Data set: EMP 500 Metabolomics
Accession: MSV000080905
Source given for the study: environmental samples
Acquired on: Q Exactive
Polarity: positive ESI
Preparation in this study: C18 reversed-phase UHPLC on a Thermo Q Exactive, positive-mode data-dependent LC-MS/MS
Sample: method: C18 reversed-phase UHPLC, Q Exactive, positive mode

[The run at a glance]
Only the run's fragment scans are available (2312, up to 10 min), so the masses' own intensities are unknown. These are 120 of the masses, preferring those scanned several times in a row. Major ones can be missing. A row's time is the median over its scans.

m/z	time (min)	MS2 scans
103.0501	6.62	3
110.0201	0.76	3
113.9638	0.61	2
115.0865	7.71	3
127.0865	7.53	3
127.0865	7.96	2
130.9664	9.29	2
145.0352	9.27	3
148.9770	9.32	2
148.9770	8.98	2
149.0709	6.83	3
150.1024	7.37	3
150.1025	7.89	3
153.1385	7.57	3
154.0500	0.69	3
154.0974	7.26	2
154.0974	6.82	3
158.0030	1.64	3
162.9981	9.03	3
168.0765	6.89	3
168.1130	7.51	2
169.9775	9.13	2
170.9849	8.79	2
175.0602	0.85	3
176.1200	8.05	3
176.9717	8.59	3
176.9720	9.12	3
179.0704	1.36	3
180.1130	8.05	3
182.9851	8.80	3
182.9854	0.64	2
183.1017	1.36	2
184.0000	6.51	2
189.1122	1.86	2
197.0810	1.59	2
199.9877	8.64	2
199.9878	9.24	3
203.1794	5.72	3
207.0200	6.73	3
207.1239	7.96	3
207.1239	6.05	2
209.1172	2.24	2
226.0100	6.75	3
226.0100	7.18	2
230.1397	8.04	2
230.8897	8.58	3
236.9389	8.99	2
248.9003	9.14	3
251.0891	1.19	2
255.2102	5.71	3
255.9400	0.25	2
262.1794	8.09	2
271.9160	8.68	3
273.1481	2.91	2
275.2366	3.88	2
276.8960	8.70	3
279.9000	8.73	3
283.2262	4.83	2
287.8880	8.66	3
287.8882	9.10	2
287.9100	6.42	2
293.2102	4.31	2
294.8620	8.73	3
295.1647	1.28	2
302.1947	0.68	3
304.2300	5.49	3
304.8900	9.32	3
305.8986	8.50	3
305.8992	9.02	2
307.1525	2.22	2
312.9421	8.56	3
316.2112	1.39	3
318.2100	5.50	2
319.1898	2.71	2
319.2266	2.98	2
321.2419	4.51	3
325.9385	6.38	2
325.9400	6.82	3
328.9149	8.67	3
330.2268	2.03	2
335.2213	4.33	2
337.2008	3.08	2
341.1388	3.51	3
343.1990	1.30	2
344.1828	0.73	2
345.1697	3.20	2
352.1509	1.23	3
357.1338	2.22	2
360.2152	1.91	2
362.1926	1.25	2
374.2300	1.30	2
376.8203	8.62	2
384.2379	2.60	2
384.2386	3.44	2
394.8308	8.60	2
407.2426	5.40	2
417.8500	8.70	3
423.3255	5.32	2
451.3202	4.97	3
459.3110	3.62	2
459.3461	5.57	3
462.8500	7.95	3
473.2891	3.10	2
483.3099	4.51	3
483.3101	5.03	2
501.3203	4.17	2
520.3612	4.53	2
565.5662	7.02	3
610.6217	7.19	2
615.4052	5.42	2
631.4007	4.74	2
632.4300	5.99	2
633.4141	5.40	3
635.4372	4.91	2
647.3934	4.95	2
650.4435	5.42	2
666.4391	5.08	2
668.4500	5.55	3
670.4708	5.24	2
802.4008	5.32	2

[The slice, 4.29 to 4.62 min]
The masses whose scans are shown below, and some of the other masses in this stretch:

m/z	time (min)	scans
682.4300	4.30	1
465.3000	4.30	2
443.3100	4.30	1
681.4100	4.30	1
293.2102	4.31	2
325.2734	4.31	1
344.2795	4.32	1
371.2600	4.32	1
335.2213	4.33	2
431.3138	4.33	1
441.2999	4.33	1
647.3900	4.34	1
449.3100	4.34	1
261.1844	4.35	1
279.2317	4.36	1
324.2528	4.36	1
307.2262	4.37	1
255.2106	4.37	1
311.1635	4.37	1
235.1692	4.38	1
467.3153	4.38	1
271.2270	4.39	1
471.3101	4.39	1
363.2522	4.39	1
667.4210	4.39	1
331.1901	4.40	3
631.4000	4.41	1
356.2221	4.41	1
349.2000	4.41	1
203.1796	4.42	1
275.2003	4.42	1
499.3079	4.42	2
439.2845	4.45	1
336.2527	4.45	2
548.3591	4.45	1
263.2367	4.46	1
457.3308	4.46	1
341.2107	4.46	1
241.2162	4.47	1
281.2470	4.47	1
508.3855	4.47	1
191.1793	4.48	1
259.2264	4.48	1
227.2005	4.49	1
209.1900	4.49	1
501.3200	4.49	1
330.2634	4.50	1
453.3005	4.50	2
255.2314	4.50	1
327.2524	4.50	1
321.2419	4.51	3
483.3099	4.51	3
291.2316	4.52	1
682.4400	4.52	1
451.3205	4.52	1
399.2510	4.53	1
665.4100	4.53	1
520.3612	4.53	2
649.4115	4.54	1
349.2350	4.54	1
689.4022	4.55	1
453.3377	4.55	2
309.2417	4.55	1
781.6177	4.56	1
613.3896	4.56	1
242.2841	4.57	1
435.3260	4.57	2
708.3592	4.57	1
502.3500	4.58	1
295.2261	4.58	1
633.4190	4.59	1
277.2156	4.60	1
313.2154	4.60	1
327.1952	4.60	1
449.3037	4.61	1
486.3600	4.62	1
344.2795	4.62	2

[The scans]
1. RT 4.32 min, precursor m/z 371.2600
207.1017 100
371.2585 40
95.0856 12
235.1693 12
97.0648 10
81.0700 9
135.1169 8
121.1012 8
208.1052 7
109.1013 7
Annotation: [M+H]+ of C24H34O3; a weak lead is 3-oxochola-4,6-dien-24-oate, CC(CCC(=O)O)C1CCC2C3C=CC4=CC(=O)CCC4(C)C3CCC12C or something close to it. A better scan would help confirm this.
Candidates for C24H34O3 [M+H]+, with the chance of each:
- 3-oxochola-4,6-dien-24-oate, CC(CCC(=O)O)C1CCC2C3C=CC4=CC(=O)CCC4(C)C3CCC12C (0.35)
- CC(CCC(=O)O)C1CCC2C3C=CC4=CCCC(=O)C4(C)C3CCC12C (0.07)
- CC(CC(=O)O)C1CCC2C3C=CC4=CC(=O)CC(C)C4(C)C3CCC12C (0.04)
- none of these (0.54)
Peak assignments:
- 81.0700 = C6H9+
- 95.0856 = C7H11+
- 97.0648 = C6H9O+
- 109.1013 = C8H13+
- 135.1169 = C10H15+
- 207.1017 = C12H15O3+ loss of C12H20
- 235.1693 = C15H23O2+ loss of C9H12O
- 371.2585 = C24H35O3+ (precursor)

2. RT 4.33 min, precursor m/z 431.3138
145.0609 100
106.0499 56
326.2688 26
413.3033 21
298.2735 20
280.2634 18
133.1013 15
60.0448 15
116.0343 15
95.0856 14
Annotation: Ion formula probably C27H43O4+. A better scan would help confirm this. Some main peaks are unassigned, so the spectrum may be mixed.

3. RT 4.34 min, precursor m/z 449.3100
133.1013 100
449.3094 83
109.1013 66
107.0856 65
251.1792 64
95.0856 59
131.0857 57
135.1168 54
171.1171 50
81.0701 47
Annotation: Tentative formulas, best first: C23H45O8+ 0.75. Top candidate: [M+H]+ of C23H44O8. Under C23H45O8+: fragment formulas: 171.1171 C13H15+, 135.1168 C10H15+, 109.1013 C8H13+, 107.0856 C8H11+, 95.0856 C7H11+, 81.0701 C6H9+. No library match.

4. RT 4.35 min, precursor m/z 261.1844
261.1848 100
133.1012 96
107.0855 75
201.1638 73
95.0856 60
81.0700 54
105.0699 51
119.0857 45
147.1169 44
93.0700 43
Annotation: The ion is C17H25O2+.
Peak assignments:
- 81.0700 = C6H9+ loss of C11H16O2
- 93.0700 = C7H9+ loss of C10H16O2
- 95.0856 = C7H11+ loss of C10H14O2
- 105.0699 = C8H9+ loss of C9H16O2
- 107.0855 = C8H11+ loss of C9H14O2
- 119.0857 = C9H11+ loss of C8H14O2
- 201.1638 = C15H21+ loss of C2H4O2
- 261.1848 = C17H25O2+ (precursor)

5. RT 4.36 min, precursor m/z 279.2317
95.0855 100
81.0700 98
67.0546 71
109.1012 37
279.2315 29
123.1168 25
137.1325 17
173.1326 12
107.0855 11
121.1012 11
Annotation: The ion is C18H31O2+. Class: Fatty Acyls.
Peak assignments:
- 67.0546 = C5H7+
- 81.0700 = C6H9+ loss of C12H22O2
- 95.0855 = C7H11+ loss of C11H20O2
- 107.0855 = C8H11+ loss of C10H20O2
- 109.1012 = C8H13+ loss of C10H18O2
- 123.1168 = C9H15+ loss of C9H16O2
- 137.1325 = C10H17+ loss of C8H14O2
- 279.2315 = C18H31O2+ (precursor)

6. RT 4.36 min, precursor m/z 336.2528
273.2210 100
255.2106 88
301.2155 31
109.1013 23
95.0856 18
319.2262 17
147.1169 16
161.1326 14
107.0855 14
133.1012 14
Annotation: The ion is C20H34NO3+.
Peak assignments:
- 95.0856 = C7H11+
- 107.0855 = C8H11+
- 109.1013 = C8H13+
- 161.1326 = C12H17+ loss of C8H17NO3
- 255.2106 = C19H27+
- 273.2210 = C19H29O+ loss of CH5NO2
- 301.2155 = C20H29O2+ loss of H2O + NH3
- 319.2262 = C20H31O3+ loss of NH3

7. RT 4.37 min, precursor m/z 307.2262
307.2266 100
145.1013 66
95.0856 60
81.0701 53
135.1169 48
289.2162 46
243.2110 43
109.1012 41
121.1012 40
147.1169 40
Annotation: The ion is C19H31O3+. A better scan would help confirm this.
Peak assignments:
- 81.0701 = C6H9+
- 95.0856 = C7H11+
- 109.1012 = C8H13+ loss of C11H18O3
- 135.1169 = C10H15+ loss of C9H16O3
- 243.2110 = C18H27+ loss of CH2O2 + H2O
- 289.2162 = C19H29O2+ loss of H2O
- 307.2266 = C19H31O3+ (precursor)

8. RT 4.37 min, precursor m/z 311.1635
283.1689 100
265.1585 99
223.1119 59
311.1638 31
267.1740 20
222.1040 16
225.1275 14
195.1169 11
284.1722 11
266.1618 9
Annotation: The ion is C20H23O3+.
Peak assignments:
- 195.1169 = C15H15+ loss of C5H8O3
- 222.1040 = C16H14O+•
- 223.1119 = C16H15O+ loss of C4H8O2
- 225.1275 = C16H17O+ loss of C4H6O2
- 265.1585 = C19H21O+ loss of CH2O2
- 267.1740 = C19H23O+ loss of CO2
- 283.1689 = C19H23O2+ loss of CO
- 311.1638 = C20H23O3+ (precursor)

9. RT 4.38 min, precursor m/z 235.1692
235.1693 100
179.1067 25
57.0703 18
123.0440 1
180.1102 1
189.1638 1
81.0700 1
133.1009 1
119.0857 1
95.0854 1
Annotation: The ion is C15H23O2+.
Peak assignments:
- 57.0703 = C4H9+ loss of C11H14O2
- 81.0700 = C6H9+ loss of C9H14O2
- 95.0854 = C7H11+ loss of C8H12O2
- 119.0857 = C9H11+ loss of C6H12O2
- 123.0440 = C7H7O2+ loss of C8H16
- 179.1067 = C11H15O2+ loss of C4H8
- 189.1638 = C14H21+ loss of CH2O2
- 235.1693 = C15H23O2+ (precursor)

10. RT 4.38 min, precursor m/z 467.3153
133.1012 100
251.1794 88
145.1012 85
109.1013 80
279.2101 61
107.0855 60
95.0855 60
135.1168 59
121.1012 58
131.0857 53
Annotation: The ion is C30H43O4+.
Peak assignments:
- 95.0855 = C7H11+
- 107.0855 = C8H11+
- 109.1013 = C8H13+
- 135.1168 = C10H15+
- 251.1794 = C19H23+
- 279.2101 = C21H27+ loss of C9H16O4

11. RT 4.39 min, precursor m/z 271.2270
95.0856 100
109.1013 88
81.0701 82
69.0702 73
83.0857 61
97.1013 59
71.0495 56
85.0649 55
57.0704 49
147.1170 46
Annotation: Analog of FA 18:2;O; mass difference -26.0157, -C2H2. Likely C16H30O3, observed as [M+H]+. Treat the relationship as a lead only.
Peak assignments:
- 57.0704 = C4H9+
- 69.0702 = C5H9+
- 71.0495 = C4H7O+
- 81.0701 = C6H9+ loss of C10H22O3
- 83.0857 = C6H11+ loss of C10H20O3
- 85.0649 = C5H9O+ loss of C11H22O2
- 95.0856 = C7H11+ loss of C9H20O3
- 97.1013 = C7H13+ loss of C9H18O3
- 109.1013 = C8H13+ loss of C8H18O3

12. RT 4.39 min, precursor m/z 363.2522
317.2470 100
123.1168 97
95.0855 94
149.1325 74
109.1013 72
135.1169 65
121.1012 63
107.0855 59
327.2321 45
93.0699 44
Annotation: Level 3: related to the [M+H-H2O]+ ion of a known compound, CC(=CCO)CCC1C(C)(O)CCC2C(C)(C(=O)O)CCCC12C, with +C2H2O (+42.0106 Da). That gives C22H35O4+. The link is tentative.
Peak assignments:
- 93.0699 = C7H9+
- 95.0855 = C7H11+
- 107.0855 = C8H11+
- 109.1013 = C8H13+
- 123.1168 = C9H15+
- 135.1169 = C10H15+
- 149.1325 = C11H17+
- 317.2470 = C21H33O2+ loss of CH2O2
- 327.2321 = C22H31O2+ loss of 2 H2O

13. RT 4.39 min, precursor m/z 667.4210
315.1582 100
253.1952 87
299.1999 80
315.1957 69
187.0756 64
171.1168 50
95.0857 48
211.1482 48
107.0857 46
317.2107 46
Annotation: Tentative formulas, best first: C40H59O8+ 0.51. Top candidate: [M+H]+ of C40H58O8. Under C40H59O8+: fragments: 317.2107 C20H29O3+, 315.1957 C20H27O3+, 315.1582 C19H23O4+, 299.1999 C20H27O2+, 253.1952 C19H25+, 211.1482 C16H19+, 187.0756 C12H11O2+, 171.1168 C13H15+, 107.0857 C8H11+, 95.0857 C7H11+. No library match.

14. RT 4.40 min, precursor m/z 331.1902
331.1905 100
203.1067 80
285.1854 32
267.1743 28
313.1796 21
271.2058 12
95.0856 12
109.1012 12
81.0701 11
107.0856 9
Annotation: The ion is C20H27O4+.
Peak assignments:
- 81.0701 = C6H9+
- 95.0856 = C7H11+
- 107.0856 = C8H11+
- 109.1012 = C8H13+
- 203.1067 = C13H15O2+ loss of C7H12O2
- 267.1743 = C19H23O+ loss of CH2O2 + H2O
- 285.1854 = C19H25O2+ loss of CH2O2
- 313.1796 = C20H25O3+ loss of H2O
- 331.1905 = C20H27O4+ (precursor)

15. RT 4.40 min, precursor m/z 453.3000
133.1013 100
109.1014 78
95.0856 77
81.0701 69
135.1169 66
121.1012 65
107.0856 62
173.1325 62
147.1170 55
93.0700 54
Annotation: Ion formula probably C29H41O4+.
Peak assignments:
- 81.0701 = C6H9+
- 93.0700 = C7H9+
- 95.0856 = C7H11+
- 107.0856 = C8H11+
- 109.1014 = C8H13+
- 135.1169 = C10H15+
- 173.1325 = C13H17+

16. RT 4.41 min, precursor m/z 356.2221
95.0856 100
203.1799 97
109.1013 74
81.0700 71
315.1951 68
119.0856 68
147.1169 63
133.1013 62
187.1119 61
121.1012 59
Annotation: Ion formula probably C22H30NO3+. Another ion of the same compound would help confirm this.
Peak assignments:
- 81.0700 = C6H9+
- 95.0856 = C7H11+
- 109.1013 = C8H13+
- 119.0856 = C9H11+
- 187.1119 = C13H15O+ loss of C9H15NO2
- 203.1799 = C15H23+ loss of C7H7NO3
- 315.1951 = C20H27O3+ loss of C2H3N

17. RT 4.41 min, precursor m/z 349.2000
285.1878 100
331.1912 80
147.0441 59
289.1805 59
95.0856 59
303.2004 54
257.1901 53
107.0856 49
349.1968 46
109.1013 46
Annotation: Likely formula C20H28O5 ([M+H]+, ion C20H29O5+).
Candidates for C20H28O5 [M+H]+, with the chance of each:
- Gibberellin A14, C=C1CC23CC1CCC2C1(C)CCC(O)C(C)(C(=O)O)C1C3C(=O)O (0.22)
- none of these (0.78)
Peak assignments:
- 95.0856 = C7H11+
- 107.0856 = C8H11+
- 109.1013 = C8H13+
- 147.0441 = C9H7O2+
- 257.1901 = C18H25O+ loss of C2H4O4
- 289.1805 = C18H25O3+ loss of C2H4O2
- 331.1912 = C20H27O4+ loss of H2O

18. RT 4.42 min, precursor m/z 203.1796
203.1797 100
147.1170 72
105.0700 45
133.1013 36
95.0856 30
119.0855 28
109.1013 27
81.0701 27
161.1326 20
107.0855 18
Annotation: The ion is C15H23+.
Peak assignments:
- 81.0701 = C6H9+ loss of C9H14
- 95.0856 = C7H11+ loss of C8H12
- 105.0700 = C8H9+ loss of C7H14
- 107.0855 = C8H11+ loss of C7H12
- 109.1013 = C8H13+ loss of C7H10
- 119.0855 = C9H11+ loss of C6H12
- 161.1326 = C12H17+ loss of C3H6
- 203.1797 = C15H23+ (precursor)

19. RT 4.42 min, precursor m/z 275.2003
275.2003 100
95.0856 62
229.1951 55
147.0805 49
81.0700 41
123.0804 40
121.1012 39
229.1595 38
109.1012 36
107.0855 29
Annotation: The ion is C18H27O2+.
Peak assignments:
- 81.0700 = C6H9+ loss of C12H18O2
- 95.0856 = C7H11+ loss of C11H16O2
- 107.0855 = C8H11+ loss of C10H16O2
- 109.1012 = C8H13+ loss of C10H14O2
- 123.0804 = C8H11O+ loss of C10H16O
- 147.0805 = C10H11O+ loss of C8H16O
- 229.1595 = C16H21O+ loss of C2H6O
- 229.1951 = C17H25+ loss of CH2O2
- 275.2003 = C18H27O2+ (precursor)

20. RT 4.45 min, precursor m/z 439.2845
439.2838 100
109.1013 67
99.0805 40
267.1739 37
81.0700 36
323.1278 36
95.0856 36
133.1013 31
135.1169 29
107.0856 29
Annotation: Ion formula probably C28H39O4+.
Peak assignments:
- 81.0700 = C6H9+
- 95.0856 = C7H11+
- 99.0805 = C6H11O+
- 107.0856 = C8H11+
- 109.1013 = C8H13+
- 135.1169 = C10H15+
- 267.1739 = C19H23O+ loss of C9H16O3
- 439.2838 = C28H39O4+ (precursor)

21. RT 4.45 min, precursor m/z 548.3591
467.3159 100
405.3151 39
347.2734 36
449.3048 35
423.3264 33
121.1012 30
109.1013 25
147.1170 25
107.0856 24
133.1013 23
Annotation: Likely formula C31H46O7 ([M+NH4]+, ion C31H50NO7+).
Peak assignments:
- 107.0856 = C8H11+
- 109.1013 = C8H13+
- 405.3151 = C29H41O+
- 423.3264 = C29H43O2+ loss of C2H7NO5
- 449.3048 = C30H41O3+
- 467.3159 = C30H43O4+

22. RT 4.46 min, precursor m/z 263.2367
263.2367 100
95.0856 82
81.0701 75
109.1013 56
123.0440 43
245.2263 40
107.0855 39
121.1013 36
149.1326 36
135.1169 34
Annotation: The ion is C18H31O+.
Peak assignments:
- 81.0701 = C6H9+ loss of C12H22O
- 95.0856 = C7H11+ loss of C11H20O
- 107.0855 = C8H11+ loss of C10H20O
- 109.1013 = C8H13+ loss of C10H18O
- 135.1169 = C10H15+ loss of C8H16O
- 149.1326 = C11H17+ loss of C7H14O
- 245.2263 = C18H29+ loss of H2O
- 263.2367 = C18H31O+ (precursor)

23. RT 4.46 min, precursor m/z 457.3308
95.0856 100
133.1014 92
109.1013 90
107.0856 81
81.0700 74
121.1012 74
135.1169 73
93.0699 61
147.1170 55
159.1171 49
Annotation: The ion is C29H45O4+.
Peak assignments:
- 81.0700 = C6H9+
- 93.0699 = C7H9+
- 95.0856 = C7H11+
- 107.0856 = C8H11+
- 109.1013 = C8H13+
- 135.1169 = C10H15+

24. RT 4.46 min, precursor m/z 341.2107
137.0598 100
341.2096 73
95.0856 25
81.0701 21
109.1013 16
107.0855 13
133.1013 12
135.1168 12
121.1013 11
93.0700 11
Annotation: Ion formula probably C22H29O3+. A better scan would help confirm this.
Peak assignments:
- 81.0701 = C6H9+
- 93.0700 = C7H9+
- 95.0856 = C7H11+
- 107.0855 = C8H11+
- 109.1013 = C8H13+
- 135.1168 = C10H15+
- 137.0598 = C8H9O2+
- 341.2096 = C22H29O3+ (precursor)

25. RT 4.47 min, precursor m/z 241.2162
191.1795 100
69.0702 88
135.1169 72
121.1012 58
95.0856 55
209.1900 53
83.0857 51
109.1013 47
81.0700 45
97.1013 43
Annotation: Likely formula C15H28O2 ([M+H]+, ion C15H29O2+). Class: Fatty Acyls.
Peak assignments:
- 69.0702 = C5H9+ loss of C10H20O2
- 81.0700 = C6H9+ loss of C9H20O2
- 83.0857 = C6H11+ loss of C9H18O2
- 95.0856 = C7H11+ loss of C8H18O2
- 97.1013 = C7H13+ loss of C8H16O2
- 109.1013 = C8H13+ loss of C7H16O2
- 191.1795 = C14H23+
- 209.1900 = C14H25O+ loss of CH4O

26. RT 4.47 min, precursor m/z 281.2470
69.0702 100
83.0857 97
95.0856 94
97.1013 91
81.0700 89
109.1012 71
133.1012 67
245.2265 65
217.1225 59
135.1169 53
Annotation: The ion is C18H33O2+. Class: Fatty Acyls.
Peak assignments:
- 69.0702 = C5H9+
- 81.0700 = C6H9+
- 83.0857 = C6H11+ loss of C12H22O2
- 95.0856 = C7H11+ loss of C11H22O2
- 97.1013 = C7H13+ loss of C11H20O2
- 109.1012 = C8H13+ loss of C10H20O2
- 135.1169 = C10H15+ loss of C8H18O2
- 245.2265 = C18H29+ loss of 2 H2O

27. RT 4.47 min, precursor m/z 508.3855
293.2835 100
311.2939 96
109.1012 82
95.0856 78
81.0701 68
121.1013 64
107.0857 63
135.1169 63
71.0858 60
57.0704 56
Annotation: Small ions: 135.1169 C10H15+, 109.1012 C8H13+, 107.0857 C8H11+, 95.0856 C7H11+, 81.0701 C6H9+, 71.0858 C5H11+, 57.0704 C4H9+. Tentative formulas, best first: C26H54NO8+ 0.24. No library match.

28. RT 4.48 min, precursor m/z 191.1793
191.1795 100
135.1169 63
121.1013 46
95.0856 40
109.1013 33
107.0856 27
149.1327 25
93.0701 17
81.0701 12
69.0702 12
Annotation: The ion is C14H23+.
Peak assignments:
- 69.0702 = C5H9+ loss of C9H14
- 81.0701 = C6H9+ loss of C8H14
- 93.0701 = C7H9+ loss of C7H14
- 95.0856 = C7H11+ loss of C7H12
- 107.0856 = C8H11+ loss of C6H12
- 109.1013 = C8H13+ loss of C6H10
- 135.1169 = C10H15+ loss of C4H8
- 149.1327 = C11H17+ loss of C3H6
- 191.1795 = C14H23+ (precursor)

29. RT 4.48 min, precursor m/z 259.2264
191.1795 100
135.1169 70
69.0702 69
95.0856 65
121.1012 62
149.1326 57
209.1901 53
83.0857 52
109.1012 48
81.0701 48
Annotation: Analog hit: Methyl 12-hydroxyoctadecanoate | CCCCCCC(O)CCCCCCCCCCC(=O)OC | [M+H]+ | delta -56.0626 | -C4H8. So [M+H]+ of C15H30O3. Reads as C4H8 fewer (shorter chain). The scaffold is a hypothesis.
Peak assignments:
- 69.0702 = C5H9+ loss of C10H22O3
- 81.0701 = C6H9+
- 83.0857 = C6H11+ loss of C9H20O3
- 95.0856 = C7H11+
- 109.1012 = C8H13+
- 135.1169 = C10H15+
- 191.1795 = C14H23+
- 209.1901 = C14H25O+

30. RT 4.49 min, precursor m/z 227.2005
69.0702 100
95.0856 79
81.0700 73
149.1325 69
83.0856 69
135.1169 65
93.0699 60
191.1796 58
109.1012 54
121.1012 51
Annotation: The ion is C14H27O2+.
Peak assignments:
- 69.0702 = C5H9+ loss of C9H18O2
- 81.0700 = C6H9+ loss of C8H18O2
- 83.0856 = C6H11+ loss of C8H16O2
- 93.0699 = C7H9+
- 95.0856 = C7H11+ loss of C7H16O2
- 109.1012 = C8H13+ loss of C6H14O2
- 149.1325 = C11H17+
- 191.1796 = C14H23+ loss of 2 H2O

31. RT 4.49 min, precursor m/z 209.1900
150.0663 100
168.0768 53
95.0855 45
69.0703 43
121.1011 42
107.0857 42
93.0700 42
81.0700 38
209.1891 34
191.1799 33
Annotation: Likely formula C14H24O ([M+H]+, ion C14H25O+).
Peak assignments:
- 69.0703 = C5H9+ loss of C9H16O
- 81.0700 = C6H9+ loss of C8H16O
- 93.0700 = C7H9+ loss of C7H16O
- 95.0855 = C7H11+ loss of C7H14O
- 107.0857 = C8H11+ loss of C6H14O
- 191.1799 = C14H23+ loss of H2O
- 209.1891 = C14H25O+ (precursor)

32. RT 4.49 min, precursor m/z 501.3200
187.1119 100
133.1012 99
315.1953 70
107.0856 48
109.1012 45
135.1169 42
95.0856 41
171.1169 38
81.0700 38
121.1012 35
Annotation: The ion is C30H45O6+. Class: Prenol lipids.
Peak assignments:
- 81.0700 = C6H9+
- 95.0856 = C7H11+
- 107.0856 = C8H11+
- 109.1012 = C8H13+
- 135.1169 = C10H15+
- 171.1169 = C13H15+
- 187.1119 = C13H15O+
- 315.1953 = C20H27O3+ loss of C10H18O3

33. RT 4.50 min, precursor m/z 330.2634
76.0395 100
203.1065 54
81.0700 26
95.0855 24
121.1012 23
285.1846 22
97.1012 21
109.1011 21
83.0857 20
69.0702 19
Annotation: Likely 3-hydroxyhexadecanoyl glycine, CCCCCCCCCCCCCC(O)CC(=O)NCC(=O)O or a close isomer (C18H35NO4, [M+H]+). Class: Carboxylic acids and derivatives.
Peak assignments:
- 69.0702 = C5H9+
- 76.0395 = C2H6NO2+
- 81.0700 = C6H9+
- 83.0857 = C6H11+
- 95.0855 = C7H11+
- 97.1012 = C7H13+
- 109.1011 = C8H13+

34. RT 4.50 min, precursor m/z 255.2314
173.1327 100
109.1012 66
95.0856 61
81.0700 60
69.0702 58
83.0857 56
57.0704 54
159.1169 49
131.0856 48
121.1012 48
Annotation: The ion is C16H31O2+.
Peak assignments:
- 57.0704 = C4H9+ loss of C12H22O2
- 69.0702 = C5H9+ loss of C11H22O2
- 81.0700 = C6H9+ loss of C10H22O2
- 83.0857 = C6H11+ loss of C10H20O2
- 95.0856 = C7H11+ loss of C9H20O2
- 109.1012 = C8H13+ loss of C8H18O2

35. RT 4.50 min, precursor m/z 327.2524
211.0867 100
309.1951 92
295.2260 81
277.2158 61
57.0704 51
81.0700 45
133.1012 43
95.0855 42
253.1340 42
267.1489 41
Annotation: Likely formula C19H34O4 ([M+H]+, ion C19H35O4+).
Peak assignments:
- 57.0704 = C4H9+
- 81.0700 = C6H9+
- 95.0855 = C7H11+
- 277.2158 = C18H29O2+
- 295.2260 = C18H31O3+ loss of CH4O

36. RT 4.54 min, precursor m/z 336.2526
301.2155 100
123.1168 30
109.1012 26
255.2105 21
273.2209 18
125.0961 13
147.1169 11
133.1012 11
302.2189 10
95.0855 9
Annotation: Likely formula C20H30O3 ([M+NH4]+, ion C20H34NO3+).
Peak assignments:
- 95.0855 = C7H11+
- 109.1012 = C8H13+
- 123.1168 = C9H15+
- 125.0961 = C8H13O+
- 255.2105 = C19H27+
- 273.2209 = C19H29O+ loss of CH5NO2
- 301.2155 = C20H29O2+ loss of H2O + NH3

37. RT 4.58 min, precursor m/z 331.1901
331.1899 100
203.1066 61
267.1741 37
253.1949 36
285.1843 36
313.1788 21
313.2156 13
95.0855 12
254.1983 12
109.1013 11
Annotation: The ion is C20H27O4+.
Peak assignments:
- 95.0855 = C7H11+
- 109.1013 = C8H13+
- 203.1066 = C13H15O2+ loss of C7H12O2
- 253.1949 = C19H25+ loss of CH2O4
- 267.1741 = C19H23O+ loss of CH2O2 + H2O
- 285.1843 = C19H25O2+ loss of CH2O2
- 313.1788 = C20H25O3+ loss of H2O
- 331.1899 = C20H27O4+ (precursor)

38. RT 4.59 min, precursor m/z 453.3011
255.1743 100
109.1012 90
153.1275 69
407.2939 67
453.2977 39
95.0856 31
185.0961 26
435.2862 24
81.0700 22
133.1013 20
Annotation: The ion is C29H41O4+.
Peak assignments:
- 81.0700 = C6H9+
- 95.0856 = C7H11+
- 109.1012 = C8H13+
- 153.1275 = C10H17O+
- 185.0961 = C13H13O+
- 255.1743 = C18H23O+ loss of C11H18O3
- 407.2939 = C28H39O2+ loss of CH2O2
- 453.2977 = C29H41O4+ (precursor)

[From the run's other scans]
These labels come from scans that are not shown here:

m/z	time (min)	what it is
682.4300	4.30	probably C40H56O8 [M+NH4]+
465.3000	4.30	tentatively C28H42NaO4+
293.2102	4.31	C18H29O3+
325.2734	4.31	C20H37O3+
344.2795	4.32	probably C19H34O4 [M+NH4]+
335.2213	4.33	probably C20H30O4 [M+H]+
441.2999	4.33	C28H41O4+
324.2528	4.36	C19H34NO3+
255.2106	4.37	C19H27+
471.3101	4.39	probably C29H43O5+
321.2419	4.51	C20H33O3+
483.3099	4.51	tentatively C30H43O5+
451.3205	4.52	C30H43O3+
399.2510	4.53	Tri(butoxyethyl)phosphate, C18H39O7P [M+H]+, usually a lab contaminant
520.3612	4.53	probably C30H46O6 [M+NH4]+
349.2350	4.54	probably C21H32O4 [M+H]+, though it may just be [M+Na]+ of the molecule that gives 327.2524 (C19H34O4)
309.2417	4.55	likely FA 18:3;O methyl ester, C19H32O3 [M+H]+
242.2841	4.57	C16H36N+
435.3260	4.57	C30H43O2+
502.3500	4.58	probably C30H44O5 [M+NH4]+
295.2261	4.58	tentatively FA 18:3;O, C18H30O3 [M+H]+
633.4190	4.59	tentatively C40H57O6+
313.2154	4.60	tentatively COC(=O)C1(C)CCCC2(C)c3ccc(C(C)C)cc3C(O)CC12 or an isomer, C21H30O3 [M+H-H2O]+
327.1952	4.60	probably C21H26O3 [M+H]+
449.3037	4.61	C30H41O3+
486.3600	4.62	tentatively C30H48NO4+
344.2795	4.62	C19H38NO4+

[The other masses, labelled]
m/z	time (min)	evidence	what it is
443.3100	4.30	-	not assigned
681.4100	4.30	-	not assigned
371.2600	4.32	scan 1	tentatively 3-oxochola-4,6-dien-24-oate or an isomer, C24H34O3 [M+H]+
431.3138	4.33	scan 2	tentatively C27H43O4+ (the spectrum may be mixed)
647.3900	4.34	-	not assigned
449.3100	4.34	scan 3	not assigned
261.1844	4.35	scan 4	C17H25O2+
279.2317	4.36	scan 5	C18H31O2+
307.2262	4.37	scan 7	probably C19H31O3+
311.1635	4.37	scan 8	C20H23O3+
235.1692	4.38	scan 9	C15H23O2+
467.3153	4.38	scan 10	C30H43O4+
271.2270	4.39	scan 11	probably C16H30O3 [M+H]+
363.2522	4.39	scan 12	C22H35O4+
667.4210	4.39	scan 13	not assigned
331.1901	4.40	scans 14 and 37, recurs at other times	C20H27O4+ (perhaps background, or a peak's tail)
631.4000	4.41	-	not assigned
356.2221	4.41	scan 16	tentatively C22H30NO3+
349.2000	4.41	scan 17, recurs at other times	probably C20H28O5 [M+H]+ (perhaps background, or a peak's tail)
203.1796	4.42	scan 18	C15H23+
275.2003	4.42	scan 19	C18H27O2+
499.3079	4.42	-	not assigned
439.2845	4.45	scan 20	tentatively C28H39O4+
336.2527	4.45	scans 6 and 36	probably C20H30O3 [M+NH4]+
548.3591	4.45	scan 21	probably C31H46O7 [M+NH4]+
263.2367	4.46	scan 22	C18H31O+
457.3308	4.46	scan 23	C29H45O4+
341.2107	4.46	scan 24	tentatively C22H29O3+
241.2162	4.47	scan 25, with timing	probably [M+H-H2O]+ of the molecule that gives 259.2264 (C15H30O3)
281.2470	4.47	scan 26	C18H33O2+
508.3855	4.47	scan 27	not assigned
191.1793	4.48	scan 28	C14H23+
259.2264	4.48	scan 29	probably C15H30O3 [M+H]+
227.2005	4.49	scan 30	C14H27O2+
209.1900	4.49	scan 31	probably C14H24O [M+H]+
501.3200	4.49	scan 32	C30H45O6+
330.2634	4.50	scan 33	likely 3-hydroxyhexadecanoyl glycine or an isomer, C18H35NO4 [M+H]+
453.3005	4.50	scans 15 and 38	tentatively C29H41O4+
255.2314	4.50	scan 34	C16H31O2+
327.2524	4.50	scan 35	probably C19H34O4 [M+H]+
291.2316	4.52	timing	probably [M+H-H2O]+ of the molecule that gives 309.2417 (likely FA 18:3;O methyl ester)
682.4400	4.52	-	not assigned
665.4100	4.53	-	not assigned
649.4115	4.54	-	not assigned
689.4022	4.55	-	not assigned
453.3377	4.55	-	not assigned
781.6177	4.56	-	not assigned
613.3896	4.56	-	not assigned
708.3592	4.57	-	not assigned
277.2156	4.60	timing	probably [M+H-H2O]+ of the molecule that gives 295.2261 (tentatively FA 18:3;O)

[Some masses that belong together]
- At 4.48 min, 2 masses probably come from one molecule, C15H30O3: 259.2264 [M+H]+ and 241.2162 [M+H-H2O]+.
- At 4.55 min, 2 masses probably come from one molecule, likely FA 18:3;O methyl ester (C19H32O3): 309.2417 [M+H]+ and 291.2316 [M+H-H2O]+.
- At 4.58 min, 2 masses probably come from one molecule, tentatively FA 18:3;O (C18H30O3): 295.2261 [M+H]+ and 277.2156 [M+H-H2O]+.